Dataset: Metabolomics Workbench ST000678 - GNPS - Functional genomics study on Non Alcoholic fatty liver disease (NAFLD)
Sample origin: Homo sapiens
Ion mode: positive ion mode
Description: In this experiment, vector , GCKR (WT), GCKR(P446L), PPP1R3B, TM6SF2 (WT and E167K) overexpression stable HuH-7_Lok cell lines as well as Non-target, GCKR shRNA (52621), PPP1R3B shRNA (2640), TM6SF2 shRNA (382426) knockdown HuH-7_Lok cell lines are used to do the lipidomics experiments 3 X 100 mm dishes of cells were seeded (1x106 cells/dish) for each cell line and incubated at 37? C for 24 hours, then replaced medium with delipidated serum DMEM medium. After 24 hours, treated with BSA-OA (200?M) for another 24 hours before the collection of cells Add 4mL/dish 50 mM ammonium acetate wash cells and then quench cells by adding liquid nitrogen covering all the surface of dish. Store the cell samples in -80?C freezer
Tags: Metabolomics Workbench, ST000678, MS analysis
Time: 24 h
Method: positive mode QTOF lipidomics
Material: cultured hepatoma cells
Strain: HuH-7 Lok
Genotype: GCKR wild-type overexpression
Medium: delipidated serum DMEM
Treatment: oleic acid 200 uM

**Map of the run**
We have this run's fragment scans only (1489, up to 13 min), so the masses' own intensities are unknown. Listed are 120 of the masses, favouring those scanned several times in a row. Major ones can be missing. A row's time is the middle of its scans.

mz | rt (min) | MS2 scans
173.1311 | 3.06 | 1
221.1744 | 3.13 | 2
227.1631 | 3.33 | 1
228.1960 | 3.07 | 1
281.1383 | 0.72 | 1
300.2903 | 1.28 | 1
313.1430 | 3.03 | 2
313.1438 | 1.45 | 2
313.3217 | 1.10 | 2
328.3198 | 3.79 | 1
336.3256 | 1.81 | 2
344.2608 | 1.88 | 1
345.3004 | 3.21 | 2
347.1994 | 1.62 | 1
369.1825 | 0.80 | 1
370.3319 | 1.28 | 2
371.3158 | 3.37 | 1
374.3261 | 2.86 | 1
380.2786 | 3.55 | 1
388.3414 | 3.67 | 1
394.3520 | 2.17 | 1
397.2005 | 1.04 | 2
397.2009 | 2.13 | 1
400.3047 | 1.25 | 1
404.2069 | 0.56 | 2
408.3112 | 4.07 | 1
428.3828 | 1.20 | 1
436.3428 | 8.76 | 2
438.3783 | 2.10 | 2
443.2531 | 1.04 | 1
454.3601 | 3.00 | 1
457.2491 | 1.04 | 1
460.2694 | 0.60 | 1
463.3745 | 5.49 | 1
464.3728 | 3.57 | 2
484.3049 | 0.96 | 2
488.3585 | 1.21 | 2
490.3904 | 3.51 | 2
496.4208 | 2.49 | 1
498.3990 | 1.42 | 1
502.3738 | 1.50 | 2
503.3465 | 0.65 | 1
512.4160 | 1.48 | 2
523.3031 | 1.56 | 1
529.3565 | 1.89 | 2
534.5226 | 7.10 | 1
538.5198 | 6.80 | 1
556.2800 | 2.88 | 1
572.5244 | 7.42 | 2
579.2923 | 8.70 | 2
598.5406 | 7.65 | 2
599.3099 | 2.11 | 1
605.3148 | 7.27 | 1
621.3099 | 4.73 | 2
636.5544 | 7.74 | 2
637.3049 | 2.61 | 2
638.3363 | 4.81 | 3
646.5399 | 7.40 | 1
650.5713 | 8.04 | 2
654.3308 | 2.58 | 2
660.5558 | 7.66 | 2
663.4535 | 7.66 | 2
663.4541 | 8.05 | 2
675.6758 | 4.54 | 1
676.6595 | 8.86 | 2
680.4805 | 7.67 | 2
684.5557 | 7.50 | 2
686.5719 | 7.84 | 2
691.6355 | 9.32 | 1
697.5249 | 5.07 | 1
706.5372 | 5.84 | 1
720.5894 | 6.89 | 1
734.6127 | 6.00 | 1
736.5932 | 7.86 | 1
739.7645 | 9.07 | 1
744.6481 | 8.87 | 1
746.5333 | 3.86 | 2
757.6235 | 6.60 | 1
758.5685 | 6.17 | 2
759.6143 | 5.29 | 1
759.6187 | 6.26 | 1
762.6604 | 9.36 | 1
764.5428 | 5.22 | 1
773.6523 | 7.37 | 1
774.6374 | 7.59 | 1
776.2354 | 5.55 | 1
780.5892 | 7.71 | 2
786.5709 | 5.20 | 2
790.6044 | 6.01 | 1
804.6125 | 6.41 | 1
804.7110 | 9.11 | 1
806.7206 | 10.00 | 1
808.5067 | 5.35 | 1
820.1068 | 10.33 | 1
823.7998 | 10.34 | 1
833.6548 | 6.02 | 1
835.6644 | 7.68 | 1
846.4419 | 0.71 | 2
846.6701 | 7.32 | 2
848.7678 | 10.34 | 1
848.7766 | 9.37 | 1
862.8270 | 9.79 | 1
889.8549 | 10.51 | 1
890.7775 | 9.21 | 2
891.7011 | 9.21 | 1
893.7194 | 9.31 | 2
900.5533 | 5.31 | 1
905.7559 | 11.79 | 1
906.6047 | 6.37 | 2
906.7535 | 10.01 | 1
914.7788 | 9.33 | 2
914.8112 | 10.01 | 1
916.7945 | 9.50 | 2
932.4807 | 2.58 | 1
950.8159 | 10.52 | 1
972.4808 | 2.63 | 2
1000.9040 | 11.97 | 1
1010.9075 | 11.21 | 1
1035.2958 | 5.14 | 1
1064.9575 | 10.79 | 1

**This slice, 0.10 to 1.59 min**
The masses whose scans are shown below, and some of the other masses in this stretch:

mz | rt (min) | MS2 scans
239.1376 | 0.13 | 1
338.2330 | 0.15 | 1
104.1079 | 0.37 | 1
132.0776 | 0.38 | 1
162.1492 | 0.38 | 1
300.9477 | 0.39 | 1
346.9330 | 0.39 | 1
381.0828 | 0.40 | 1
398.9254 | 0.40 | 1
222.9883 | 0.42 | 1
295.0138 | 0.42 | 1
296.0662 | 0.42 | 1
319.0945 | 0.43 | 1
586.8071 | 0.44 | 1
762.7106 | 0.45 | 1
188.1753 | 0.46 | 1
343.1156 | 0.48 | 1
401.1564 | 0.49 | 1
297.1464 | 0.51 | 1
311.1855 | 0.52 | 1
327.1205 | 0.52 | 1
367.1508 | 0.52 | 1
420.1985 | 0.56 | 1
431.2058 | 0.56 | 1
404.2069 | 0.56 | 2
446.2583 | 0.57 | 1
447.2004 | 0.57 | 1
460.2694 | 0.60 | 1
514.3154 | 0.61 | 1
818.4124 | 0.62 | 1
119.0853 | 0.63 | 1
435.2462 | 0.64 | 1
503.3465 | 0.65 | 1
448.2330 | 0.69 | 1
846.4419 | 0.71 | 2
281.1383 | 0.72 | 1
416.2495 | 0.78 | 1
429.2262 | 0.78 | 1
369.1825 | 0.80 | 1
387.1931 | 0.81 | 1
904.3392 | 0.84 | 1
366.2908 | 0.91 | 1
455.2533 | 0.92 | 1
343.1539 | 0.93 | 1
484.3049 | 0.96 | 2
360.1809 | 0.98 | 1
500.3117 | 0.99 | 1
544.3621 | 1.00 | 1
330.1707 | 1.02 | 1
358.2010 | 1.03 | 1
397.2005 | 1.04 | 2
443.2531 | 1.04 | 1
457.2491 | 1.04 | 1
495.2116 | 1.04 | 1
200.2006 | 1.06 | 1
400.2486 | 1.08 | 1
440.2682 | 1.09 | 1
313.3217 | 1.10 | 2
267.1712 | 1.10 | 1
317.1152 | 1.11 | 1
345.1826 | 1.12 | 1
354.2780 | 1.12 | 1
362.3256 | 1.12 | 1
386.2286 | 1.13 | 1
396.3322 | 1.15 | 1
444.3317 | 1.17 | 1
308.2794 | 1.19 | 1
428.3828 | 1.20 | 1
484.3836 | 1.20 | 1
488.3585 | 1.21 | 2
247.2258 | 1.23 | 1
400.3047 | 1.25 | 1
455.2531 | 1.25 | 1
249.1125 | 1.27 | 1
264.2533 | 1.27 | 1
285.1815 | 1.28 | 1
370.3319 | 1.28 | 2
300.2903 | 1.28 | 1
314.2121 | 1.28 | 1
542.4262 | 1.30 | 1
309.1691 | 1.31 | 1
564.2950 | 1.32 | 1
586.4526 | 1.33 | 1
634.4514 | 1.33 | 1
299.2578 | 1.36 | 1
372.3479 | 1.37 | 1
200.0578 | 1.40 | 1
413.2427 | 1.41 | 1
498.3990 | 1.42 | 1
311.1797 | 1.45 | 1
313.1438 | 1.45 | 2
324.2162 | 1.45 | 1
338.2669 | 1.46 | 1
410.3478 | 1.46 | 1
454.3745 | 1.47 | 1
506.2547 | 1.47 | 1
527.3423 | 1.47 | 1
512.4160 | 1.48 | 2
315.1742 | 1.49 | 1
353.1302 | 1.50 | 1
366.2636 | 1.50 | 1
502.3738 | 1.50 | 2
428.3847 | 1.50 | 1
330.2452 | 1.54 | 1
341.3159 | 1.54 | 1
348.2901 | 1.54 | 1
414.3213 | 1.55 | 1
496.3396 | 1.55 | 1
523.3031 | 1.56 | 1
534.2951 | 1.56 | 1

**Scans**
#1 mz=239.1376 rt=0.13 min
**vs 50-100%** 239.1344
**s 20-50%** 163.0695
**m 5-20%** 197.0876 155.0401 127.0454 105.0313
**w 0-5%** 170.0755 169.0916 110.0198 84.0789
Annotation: Unassigned.

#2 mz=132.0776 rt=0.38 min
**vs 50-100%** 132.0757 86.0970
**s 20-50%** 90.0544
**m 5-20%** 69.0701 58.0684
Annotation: Ion formula C4H10N3O2+; adduct and structure open. A better scan would help confirm this.

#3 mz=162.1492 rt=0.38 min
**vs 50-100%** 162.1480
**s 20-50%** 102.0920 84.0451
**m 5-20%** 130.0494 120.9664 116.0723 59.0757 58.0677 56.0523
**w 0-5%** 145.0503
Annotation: Ion formula C8H20NO2+; adduct and structure open.

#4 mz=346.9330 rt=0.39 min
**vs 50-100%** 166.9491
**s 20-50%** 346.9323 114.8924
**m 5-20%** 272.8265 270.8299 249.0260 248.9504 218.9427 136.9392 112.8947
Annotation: Likely inorganic or metal-containing ion. Confidence 0.80.

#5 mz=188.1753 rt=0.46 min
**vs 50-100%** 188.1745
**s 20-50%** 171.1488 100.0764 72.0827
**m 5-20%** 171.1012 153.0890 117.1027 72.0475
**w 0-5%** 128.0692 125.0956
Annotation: Ion formula C9H22N3O+; adduct and structure open. A better scan would help confirm this. Confidence 0.98.
Fragment ions:
188.1745: precursor
171.1488: C9H19N2O+ (loss of NH3)
117.1027: C5H13N2O+ (loss of C4H9N)
100.0764: C5H10NO+ (loss of C4H12N2)

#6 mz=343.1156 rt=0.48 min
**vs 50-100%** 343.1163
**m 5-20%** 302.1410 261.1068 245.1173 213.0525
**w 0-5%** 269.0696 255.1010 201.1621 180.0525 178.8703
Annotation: Ion formula probably C17H20NaO6+. A better scan would help confirm this.

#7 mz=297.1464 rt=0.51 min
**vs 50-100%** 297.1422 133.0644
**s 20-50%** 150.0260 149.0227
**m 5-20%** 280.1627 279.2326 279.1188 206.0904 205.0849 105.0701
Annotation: Tentative formulas, best first: C11H25N2O5S+, score 0.12. Small ions: 105.0701 C8H9+.

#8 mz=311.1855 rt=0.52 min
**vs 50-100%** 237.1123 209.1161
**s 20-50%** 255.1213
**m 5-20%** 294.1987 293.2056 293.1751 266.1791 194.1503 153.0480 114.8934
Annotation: Tentative formulas, best first: C17H27O5+, score 0.93. The first would be C17H26O5 as [M+H]+. If C17H27O5+: assigned ions: 293.1751 C17H25O4+, 255.1213 C13H19O5+, 237.1123 C13H17O4+, 209.1161 C12H17O3+. Neutral losses: H2O to 293.1751.

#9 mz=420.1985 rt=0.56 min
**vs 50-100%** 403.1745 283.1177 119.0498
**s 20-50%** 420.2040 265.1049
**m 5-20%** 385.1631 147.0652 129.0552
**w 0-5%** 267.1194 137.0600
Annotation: Tentative formulas, best first: C20H31NNaO7+, score 0.31. Neutral losses: NH3 to 403.1745. Small ions: 129.0552 C6H9O3+.

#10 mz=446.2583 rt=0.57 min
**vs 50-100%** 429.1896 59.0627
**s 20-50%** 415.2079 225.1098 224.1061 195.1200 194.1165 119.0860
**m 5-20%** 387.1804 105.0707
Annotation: Small ions: 119.0860 C9H11+, 105.0707 C8H9+.

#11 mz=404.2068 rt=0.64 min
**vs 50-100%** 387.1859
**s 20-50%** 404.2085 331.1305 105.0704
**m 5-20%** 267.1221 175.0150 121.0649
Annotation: Ion formula probably C22H30NO6+.

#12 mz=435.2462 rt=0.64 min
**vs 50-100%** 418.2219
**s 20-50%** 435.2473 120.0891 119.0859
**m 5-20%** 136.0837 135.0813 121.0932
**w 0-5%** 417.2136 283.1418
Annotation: Tentative formulas, best first: C23H35N2O6+, score 0.44; C21H36N2NaO6+, score 0.16. Neutral losses: NH3 to 418.2219. Small ions: 135.0813 C9H11O+, 119.0859 C9H11+.

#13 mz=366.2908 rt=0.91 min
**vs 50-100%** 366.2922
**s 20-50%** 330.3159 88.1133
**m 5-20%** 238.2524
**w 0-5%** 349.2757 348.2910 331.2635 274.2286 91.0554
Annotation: Neutral losses: HCl to 330.3159. Small ions: 91.0554 C7H7+, 88.1133 C5H14N+.

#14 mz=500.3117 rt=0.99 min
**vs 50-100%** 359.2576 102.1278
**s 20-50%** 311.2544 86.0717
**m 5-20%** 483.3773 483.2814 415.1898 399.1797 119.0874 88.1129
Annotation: Small ions: 102.1278 C6H16N+, 88.1129 C5H14N+.

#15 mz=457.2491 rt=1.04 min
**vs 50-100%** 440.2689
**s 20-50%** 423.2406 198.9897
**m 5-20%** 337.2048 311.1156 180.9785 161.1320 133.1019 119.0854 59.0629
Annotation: Small ions: 133.1019 C10H13+, 119.0854 C9H11+.

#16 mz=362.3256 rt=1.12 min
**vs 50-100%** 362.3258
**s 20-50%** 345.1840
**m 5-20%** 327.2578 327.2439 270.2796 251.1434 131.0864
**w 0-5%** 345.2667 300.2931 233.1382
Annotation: Ion formula probably C20H44NO4+. A better scan would help confirm this.

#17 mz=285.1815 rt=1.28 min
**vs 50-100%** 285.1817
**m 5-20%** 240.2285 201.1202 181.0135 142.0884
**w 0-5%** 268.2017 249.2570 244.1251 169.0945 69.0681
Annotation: Unknown.

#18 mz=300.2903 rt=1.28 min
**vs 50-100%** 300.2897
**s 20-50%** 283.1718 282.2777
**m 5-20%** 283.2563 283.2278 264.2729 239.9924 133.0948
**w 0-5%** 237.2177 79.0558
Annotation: Ion C18H38NO2+, likely [M+H]+ of C18H37NO2; structure open.

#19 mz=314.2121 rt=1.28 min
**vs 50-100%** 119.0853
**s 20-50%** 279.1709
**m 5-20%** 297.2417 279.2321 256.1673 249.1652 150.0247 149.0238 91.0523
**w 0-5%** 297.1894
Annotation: Tentative formulas, best first: C20H28NO2+, score 0.35. Small ions: 119.0853 C9H11+.

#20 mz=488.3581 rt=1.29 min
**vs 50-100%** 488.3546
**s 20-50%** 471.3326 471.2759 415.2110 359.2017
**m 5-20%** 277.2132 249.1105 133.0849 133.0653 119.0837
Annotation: Ion formula C26H50NO7+; adduct and structure open. A better scan would help confirm this.

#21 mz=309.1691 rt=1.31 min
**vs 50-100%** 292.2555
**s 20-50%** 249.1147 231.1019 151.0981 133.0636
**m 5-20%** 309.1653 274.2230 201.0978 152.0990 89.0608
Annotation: Small ions: 89.0608 C4H9O2+.

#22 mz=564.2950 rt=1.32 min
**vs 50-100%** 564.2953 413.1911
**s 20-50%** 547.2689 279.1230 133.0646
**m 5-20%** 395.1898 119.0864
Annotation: Ion C33H42NO7+, likely [M+NH4]+ of C33H38O7; structure open.

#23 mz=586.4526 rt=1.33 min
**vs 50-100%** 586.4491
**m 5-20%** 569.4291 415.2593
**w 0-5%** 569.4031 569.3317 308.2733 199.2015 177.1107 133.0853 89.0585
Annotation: Tentative formulas, best first: C35H60N3O4+, score 0.22. Neutral losses: NH3 to 569.4291. Small ions: 89.0585 C4H9O2+.

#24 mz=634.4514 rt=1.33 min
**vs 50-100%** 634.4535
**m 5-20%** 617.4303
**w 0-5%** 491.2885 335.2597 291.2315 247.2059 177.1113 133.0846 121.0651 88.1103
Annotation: [M+NH4]+ of C33H60O10; best candidate, uncertain: Nonoxynol-9, CCCCCCCCCc1ccc(OCCOCCOCCOCCOCCOCCOCCOCCOCCO)cc1. Confidence 0.56.
Fragment ions:
634.4535: precursor
617.4303: C33H61O10+ (loss of NH3)
491.2885: C24H43O10+
335.2597: C21H35O3+
291.2315: C19H31O2+
247.2059: C17H27O+
177.1113: C8H17O4+
121.0651: C8H9O+
Possible structures for C33H60O10 [M+NH4]+ (probability):
Nonoxynol-9, CCCCCCCCCc1ccc(OCCOCCOCCOCCOCCOCCOCCOCCOCCO)cc1 (56%)
CCC(C)CCC(CC)c1ccc(OCCOCCOCCOCCOCCOCCOCCOCCOCCO)cc1 (7%)
CCC(C)CC(C)(CC)c1ccc(OCCOCCOCCOCCOCCOCCOCCOCCOCCO)cc1 (6%)
CCCCCCC(C)(C)c1ccc(OCCOCCOCCOCCOCCOCCOCCOCCOCCO)cc1 (4%)
not listed (27%)

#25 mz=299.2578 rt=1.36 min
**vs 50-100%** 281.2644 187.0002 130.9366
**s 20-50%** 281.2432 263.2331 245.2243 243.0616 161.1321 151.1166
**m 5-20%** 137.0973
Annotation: No annotation.

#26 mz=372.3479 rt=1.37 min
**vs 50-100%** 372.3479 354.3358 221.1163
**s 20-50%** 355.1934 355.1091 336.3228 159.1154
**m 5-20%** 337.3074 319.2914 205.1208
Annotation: Ion formula probably C22H46NO3+. A better scan would help confirm this.

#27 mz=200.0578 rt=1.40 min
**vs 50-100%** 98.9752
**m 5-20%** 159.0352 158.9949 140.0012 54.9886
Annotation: Likely calcium adduct ion: CaC7H14NO3+. Confidence 0.58.

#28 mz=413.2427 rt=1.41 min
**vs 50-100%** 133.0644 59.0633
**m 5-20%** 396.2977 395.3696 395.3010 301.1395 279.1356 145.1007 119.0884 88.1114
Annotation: Small ions: 145.1007 C11H13+, 88.1114 C5H14N+.

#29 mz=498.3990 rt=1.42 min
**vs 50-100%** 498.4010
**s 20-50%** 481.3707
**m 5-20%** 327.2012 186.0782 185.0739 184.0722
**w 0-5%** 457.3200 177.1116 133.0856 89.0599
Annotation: Neutral losses: NH3 to 481.3707. Small ions: 89.0599 C4H9O2+.

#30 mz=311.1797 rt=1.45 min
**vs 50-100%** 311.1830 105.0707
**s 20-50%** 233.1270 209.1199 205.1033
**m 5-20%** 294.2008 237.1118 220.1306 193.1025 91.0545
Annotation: Small ions: 105.0707 C8H9+, 91.0545 C7H7+.

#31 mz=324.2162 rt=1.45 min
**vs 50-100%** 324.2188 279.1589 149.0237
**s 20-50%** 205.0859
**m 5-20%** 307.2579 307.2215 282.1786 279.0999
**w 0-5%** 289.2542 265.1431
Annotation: Ion C18H30NO4+, likely [M+NH4]+ of C18H26O4; structure open. A better scan would help confirm this. Confidence 0.76.
Fragment ions:
324.2188: precursor
279.1589: C16H23O4+ (loss of C2H7N)
265.1431: C15H21O4+ (loss of C3H9N)
149.0237: C8H5O3+
Possible structures for C18H26O4 [M+NH4]+ (probability):
1-O-butyl 4-O-hexyl benzene-1,4-dicarboxylate, CCCCCCOC(=O)c1ccc(C(=O)OCCCC)cc1 (9%)
1-O-butyl 2-O-hexyl benzene-1,2-dicarboxylate, CCCCCCOC(=O)c1ccccc1C(=O)OCCCC (5%)
1-O-butyl 3-O-hexyl benzene-1,3-dicarboxylate, CCCCCCOC(=O)c1cccc(C(=O)OCCCC)c1 (3%)
not listed (83%)

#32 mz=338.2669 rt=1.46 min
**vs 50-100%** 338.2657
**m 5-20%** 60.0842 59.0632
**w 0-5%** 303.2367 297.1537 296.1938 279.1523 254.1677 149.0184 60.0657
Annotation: Ion formula C18H37NNaO3+; adduct and structure open. This ion alone may not settle the call.

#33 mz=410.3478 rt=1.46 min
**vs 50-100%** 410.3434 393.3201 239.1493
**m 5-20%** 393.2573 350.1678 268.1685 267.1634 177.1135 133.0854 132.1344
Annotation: Neutral losses: NH3 to 393.3201.

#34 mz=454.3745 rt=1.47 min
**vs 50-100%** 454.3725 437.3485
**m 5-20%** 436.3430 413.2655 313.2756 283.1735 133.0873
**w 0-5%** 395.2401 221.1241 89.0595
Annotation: Ion C23H52NO7+, likely [M+NH4]+ of C23H48O7; structure open. A better scan would help confirm this. Confidence 0.85.
Fragment ions:
454.3725: precursor
437.3485: C23H49O7+ (loss of NH3)
283.1735: C12H27O7+
89.0595: C4H9O2+
Possible structures for C23H48O7 [M+NH4]+ (probability):
CCCCCCCCCCCOCCOCCOCCOCCOCCOCCO (36%)
not listed (64%)

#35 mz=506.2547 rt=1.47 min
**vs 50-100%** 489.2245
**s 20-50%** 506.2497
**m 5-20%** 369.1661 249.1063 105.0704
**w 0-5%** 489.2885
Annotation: Tentative formulas, best first: C22H40N3O8S+, score 0.14. Small ions: 105.0704 C8H9+.

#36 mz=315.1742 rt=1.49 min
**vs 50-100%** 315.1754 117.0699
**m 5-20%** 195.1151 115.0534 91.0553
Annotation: Ion formula probably C23H23O+. Confidence 0.78.
Fragment ions:
315.1754: precursor
117.0699: C9H9+
115.0534: C9H7+
91.0553: C7H7+

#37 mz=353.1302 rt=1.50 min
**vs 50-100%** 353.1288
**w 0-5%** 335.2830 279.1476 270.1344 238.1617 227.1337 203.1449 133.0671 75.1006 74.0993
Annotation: Ion formula probably C23H22KO+. This ion alone may not settle the call.

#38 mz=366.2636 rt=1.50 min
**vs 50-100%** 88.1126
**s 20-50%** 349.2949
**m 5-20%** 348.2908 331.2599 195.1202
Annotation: Tentative formulas, best first: C21H36NO4+, score 0.33. Small ions: 88.1126 C5H14N+.

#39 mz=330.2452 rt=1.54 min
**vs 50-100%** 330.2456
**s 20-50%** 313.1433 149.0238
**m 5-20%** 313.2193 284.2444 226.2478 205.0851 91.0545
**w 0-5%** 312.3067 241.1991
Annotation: Ion formula C18H36NO2S+; adduct and structure open.

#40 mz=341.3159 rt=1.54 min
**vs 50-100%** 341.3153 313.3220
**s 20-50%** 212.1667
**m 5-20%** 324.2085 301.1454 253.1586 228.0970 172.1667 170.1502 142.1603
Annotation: Ion formula C20H41N2O2+; adduct and structure open. A better scan would help confirm this.

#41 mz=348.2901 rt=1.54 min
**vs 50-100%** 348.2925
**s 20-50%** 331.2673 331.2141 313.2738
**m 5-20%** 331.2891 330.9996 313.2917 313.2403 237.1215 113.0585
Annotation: Ion formula probably C22H38NO2+.

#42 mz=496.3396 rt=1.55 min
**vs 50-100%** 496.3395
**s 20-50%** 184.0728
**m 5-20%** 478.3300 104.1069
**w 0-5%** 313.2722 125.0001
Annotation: Fragments are those of a lysophosphatidylcholine. Mass fits LPC 16:0, C24H50NO7P, as [M+H]+. The spectrum gives chain length, not branching or attachment site.
Fragment ions:
496.3395: precursor
478.3300: C24H49NO6P+ (loss of H2O)
313.2722: C19H37O3+
184.0728: C5H15NO4P+
125.0001: C2H6O4P+
104.1069: C5H14NO+

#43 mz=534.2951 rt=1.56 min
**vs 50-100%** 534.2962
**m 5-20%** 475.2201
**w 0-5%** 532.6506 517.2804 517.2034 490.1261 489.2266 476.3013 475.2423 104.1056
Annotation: Comes out with scan 42, and together they fit one molecule, C24H50NO7P, as [M+H]+ there and [M+K]+ here. The ion is then C24H50KNO7P+.
Fragment ions:
534.2962: precursor
475.2201: C21H41KO7P+ (loss of C3H9N)

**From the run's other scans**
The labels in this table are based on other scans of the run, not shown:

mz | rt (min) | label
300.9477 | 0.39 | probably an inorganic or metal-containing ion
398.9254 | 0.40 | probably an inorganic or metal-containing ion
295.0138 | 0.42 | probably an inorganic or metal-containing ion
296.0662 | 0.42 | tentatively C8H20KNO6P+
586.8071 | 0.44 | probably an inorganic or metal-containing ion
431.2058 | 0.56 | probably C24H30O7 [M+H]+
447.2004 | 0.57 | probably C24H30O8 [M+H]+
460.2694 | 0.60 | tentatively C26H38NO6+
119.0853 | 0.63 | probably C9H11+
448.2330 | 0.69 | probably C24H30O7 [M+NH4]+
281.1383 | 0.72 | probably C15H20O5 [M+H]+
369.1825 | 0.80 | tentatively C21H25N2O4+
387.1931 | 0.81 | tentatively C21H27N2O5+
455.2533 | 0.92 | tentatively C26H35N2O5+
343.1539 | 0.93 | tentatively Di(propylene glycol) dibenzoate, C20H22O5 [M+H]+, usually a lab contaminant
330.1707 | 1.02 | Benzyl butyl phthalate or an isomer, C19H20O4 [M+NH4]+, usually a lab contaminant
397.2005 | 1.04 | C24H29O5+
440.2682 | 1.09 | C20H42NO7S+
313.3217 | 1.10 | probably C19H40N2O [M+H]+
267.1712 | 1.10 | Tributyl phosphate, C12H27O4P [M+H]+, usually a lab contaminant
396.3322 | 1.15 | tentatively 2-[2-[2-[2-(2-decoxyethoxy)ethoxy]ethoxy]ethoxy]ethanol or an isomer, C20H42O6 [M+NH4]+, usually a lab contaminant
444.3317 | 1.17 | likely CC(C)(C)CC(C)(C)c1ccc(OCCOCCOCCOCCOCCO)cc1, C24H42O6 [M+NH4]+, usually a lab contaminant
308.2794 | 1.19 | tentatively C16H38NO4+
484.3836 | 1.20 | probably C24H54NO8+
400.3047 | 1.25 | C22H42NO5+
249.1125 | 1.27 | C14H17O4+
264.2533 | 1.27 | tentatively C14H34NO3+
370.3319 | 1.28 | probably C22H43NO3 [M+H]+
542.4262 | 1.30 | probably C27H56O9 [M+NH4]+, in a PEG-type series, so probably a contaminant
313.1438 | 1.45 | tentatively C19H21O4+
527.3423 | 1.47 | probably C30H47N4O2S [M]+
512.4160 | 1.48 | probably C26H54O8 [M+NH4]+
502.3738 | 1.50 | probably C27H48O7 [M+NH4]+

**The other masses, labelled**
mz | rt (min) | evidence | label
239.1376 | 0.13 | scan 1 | unlabelled
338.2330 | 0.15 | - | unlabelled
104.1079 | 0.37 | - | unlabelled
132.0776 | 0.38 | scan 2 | probably C4H10N3O2+
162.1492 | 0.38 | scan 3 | probably C8H20NO2+
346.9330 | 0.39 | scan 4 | probably an inorganic or metal-containing ion
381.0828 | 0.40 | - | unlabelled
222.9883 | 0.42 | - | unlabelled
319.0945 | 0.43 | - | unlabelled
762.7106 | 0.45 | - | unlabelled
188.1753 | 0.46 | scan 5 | probably C9H22N3O+
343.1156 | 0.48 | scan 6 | tentatively C17H20NaO6+
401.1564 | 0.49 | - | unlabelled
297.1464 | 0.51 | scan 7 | unlabelled
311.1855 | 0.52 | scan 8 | unlabelled
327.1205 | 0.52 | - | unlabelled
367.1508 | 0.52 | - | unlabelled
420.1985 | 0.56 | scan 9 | unlabelled
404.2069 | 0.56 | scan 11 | tentatively C22H30NO6+
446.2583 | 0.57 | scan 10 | unlabelled
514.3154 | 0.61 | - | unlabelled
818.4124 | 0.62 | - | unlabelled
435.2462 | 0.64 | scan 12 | unlabelled
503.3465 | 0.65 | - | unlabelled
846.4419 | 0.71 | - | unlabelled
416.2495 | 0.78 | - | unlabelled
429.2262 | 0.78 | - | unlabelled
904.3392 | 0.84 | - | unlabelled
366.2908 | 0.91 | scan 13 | unlabelled
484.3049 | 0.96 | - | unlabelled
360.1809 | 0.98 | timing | probably [M+NH4]+ of the molecule that gives 343.1539 (tentatively Di(propylene glycol) dibenzoate), usually a lab contaminant
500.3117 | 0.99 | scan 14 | unlabelled
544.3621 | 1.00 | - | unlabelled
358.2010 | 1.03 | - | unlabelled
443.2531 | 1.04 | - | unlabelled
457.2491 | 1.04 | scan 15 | unlabelled
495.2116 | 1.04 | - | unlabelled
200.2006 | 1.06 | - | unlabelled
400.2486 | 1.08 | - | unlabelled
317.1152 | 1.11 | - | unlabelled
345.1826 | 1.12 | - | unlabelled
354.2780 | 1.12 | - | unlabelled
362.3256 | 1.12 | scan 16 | tentatively C20H44NO4+
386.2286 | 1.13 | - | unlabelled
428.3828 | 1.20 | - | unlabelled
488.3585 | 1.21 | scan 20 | probably C26H50NO7+
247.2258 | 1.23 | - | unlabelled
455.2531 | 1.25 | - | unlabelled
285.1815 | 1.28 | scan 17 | unlabelled
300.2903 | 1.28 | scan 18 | probably C18H37NO2 [M+H]+
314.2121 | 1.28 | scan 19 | unlabelled
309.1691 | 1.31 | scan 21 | unlabelled
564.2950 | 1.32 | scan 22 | probably C33H38O7 [M+NH4]+
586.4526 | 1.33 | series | probably a PEG-type polymer or detergent, in a series with steps of C2H4O
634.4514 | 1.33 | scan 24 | tentatively Nonoxynol-9, C33H60O10 [M+NH4]+, usually a lab contaminant
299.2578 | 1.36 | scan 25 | unlabelled
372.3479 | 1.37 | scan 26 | tentatively C22H46NO3+
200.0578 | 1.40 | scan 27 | probably a calcium adduct ion
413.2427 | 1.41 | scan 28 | unlabelled
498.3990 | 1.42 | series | probably a PEG-type polymer or detergent, in a series with steps of C2H4O
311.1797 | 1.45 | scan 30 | unlabelled
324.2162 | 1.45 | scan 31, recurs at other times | probably C18H26O4 [M+NH4]+ (perhaps background, or a peak's tail)
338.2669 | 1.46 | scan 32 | probably C18H37NNaO3+
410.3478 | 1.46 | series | probably a PEG-type polymer or detergent, in a series with steps of C2H4O
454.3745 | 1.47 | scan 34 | probably C23H48O7 [M+NH4]+, in a PEG-type series, so probably a contaminant
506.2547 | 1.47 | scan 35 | unlabelled
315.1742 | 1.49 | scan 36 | tentatively C23H23O+
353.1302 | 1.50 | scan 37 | tentatively C23H22KO+
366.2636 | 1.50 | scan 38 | unlabelled
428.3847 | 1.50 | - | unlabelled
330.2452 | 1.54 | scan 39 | probably C18H36NO2S+
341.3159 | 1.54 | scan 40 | probably C20H41N2O2+
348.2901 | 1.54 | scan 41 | tentatively C22H38NO2+
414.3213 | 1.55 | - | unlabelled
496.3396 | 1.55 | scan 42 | LPC 16:0, C24H50NO7P [M+H]+
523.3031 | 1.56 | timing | probably [M+K]+ of the molecule that gives 502.3738 (C27H48O7)
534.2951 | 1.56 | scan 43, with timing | probably [M+K]+ of the molecule that gives 496.3396 (LPC 16:0)

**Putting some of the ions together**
- At 0.93 min, 2 masses probably come from one molecule, tentatively Di(propylene glycol) dibenzoate (C20H22O5), usually a lab contaminant: 343.1539 [M+H]+ and 360.1809 [M+NH4]+.
- At 1.50 min, 2 masses probably come from one molecule, C27H48O7: 502.3738 [M+NH4]+ and 523.3031 [M+K]+.
- At 1.55 min, 2 masses probably come from one molecule, LPC 16:0 (C24H50NO7P): 496.3396 [M+H]+ and 534.2951 [M+K]+.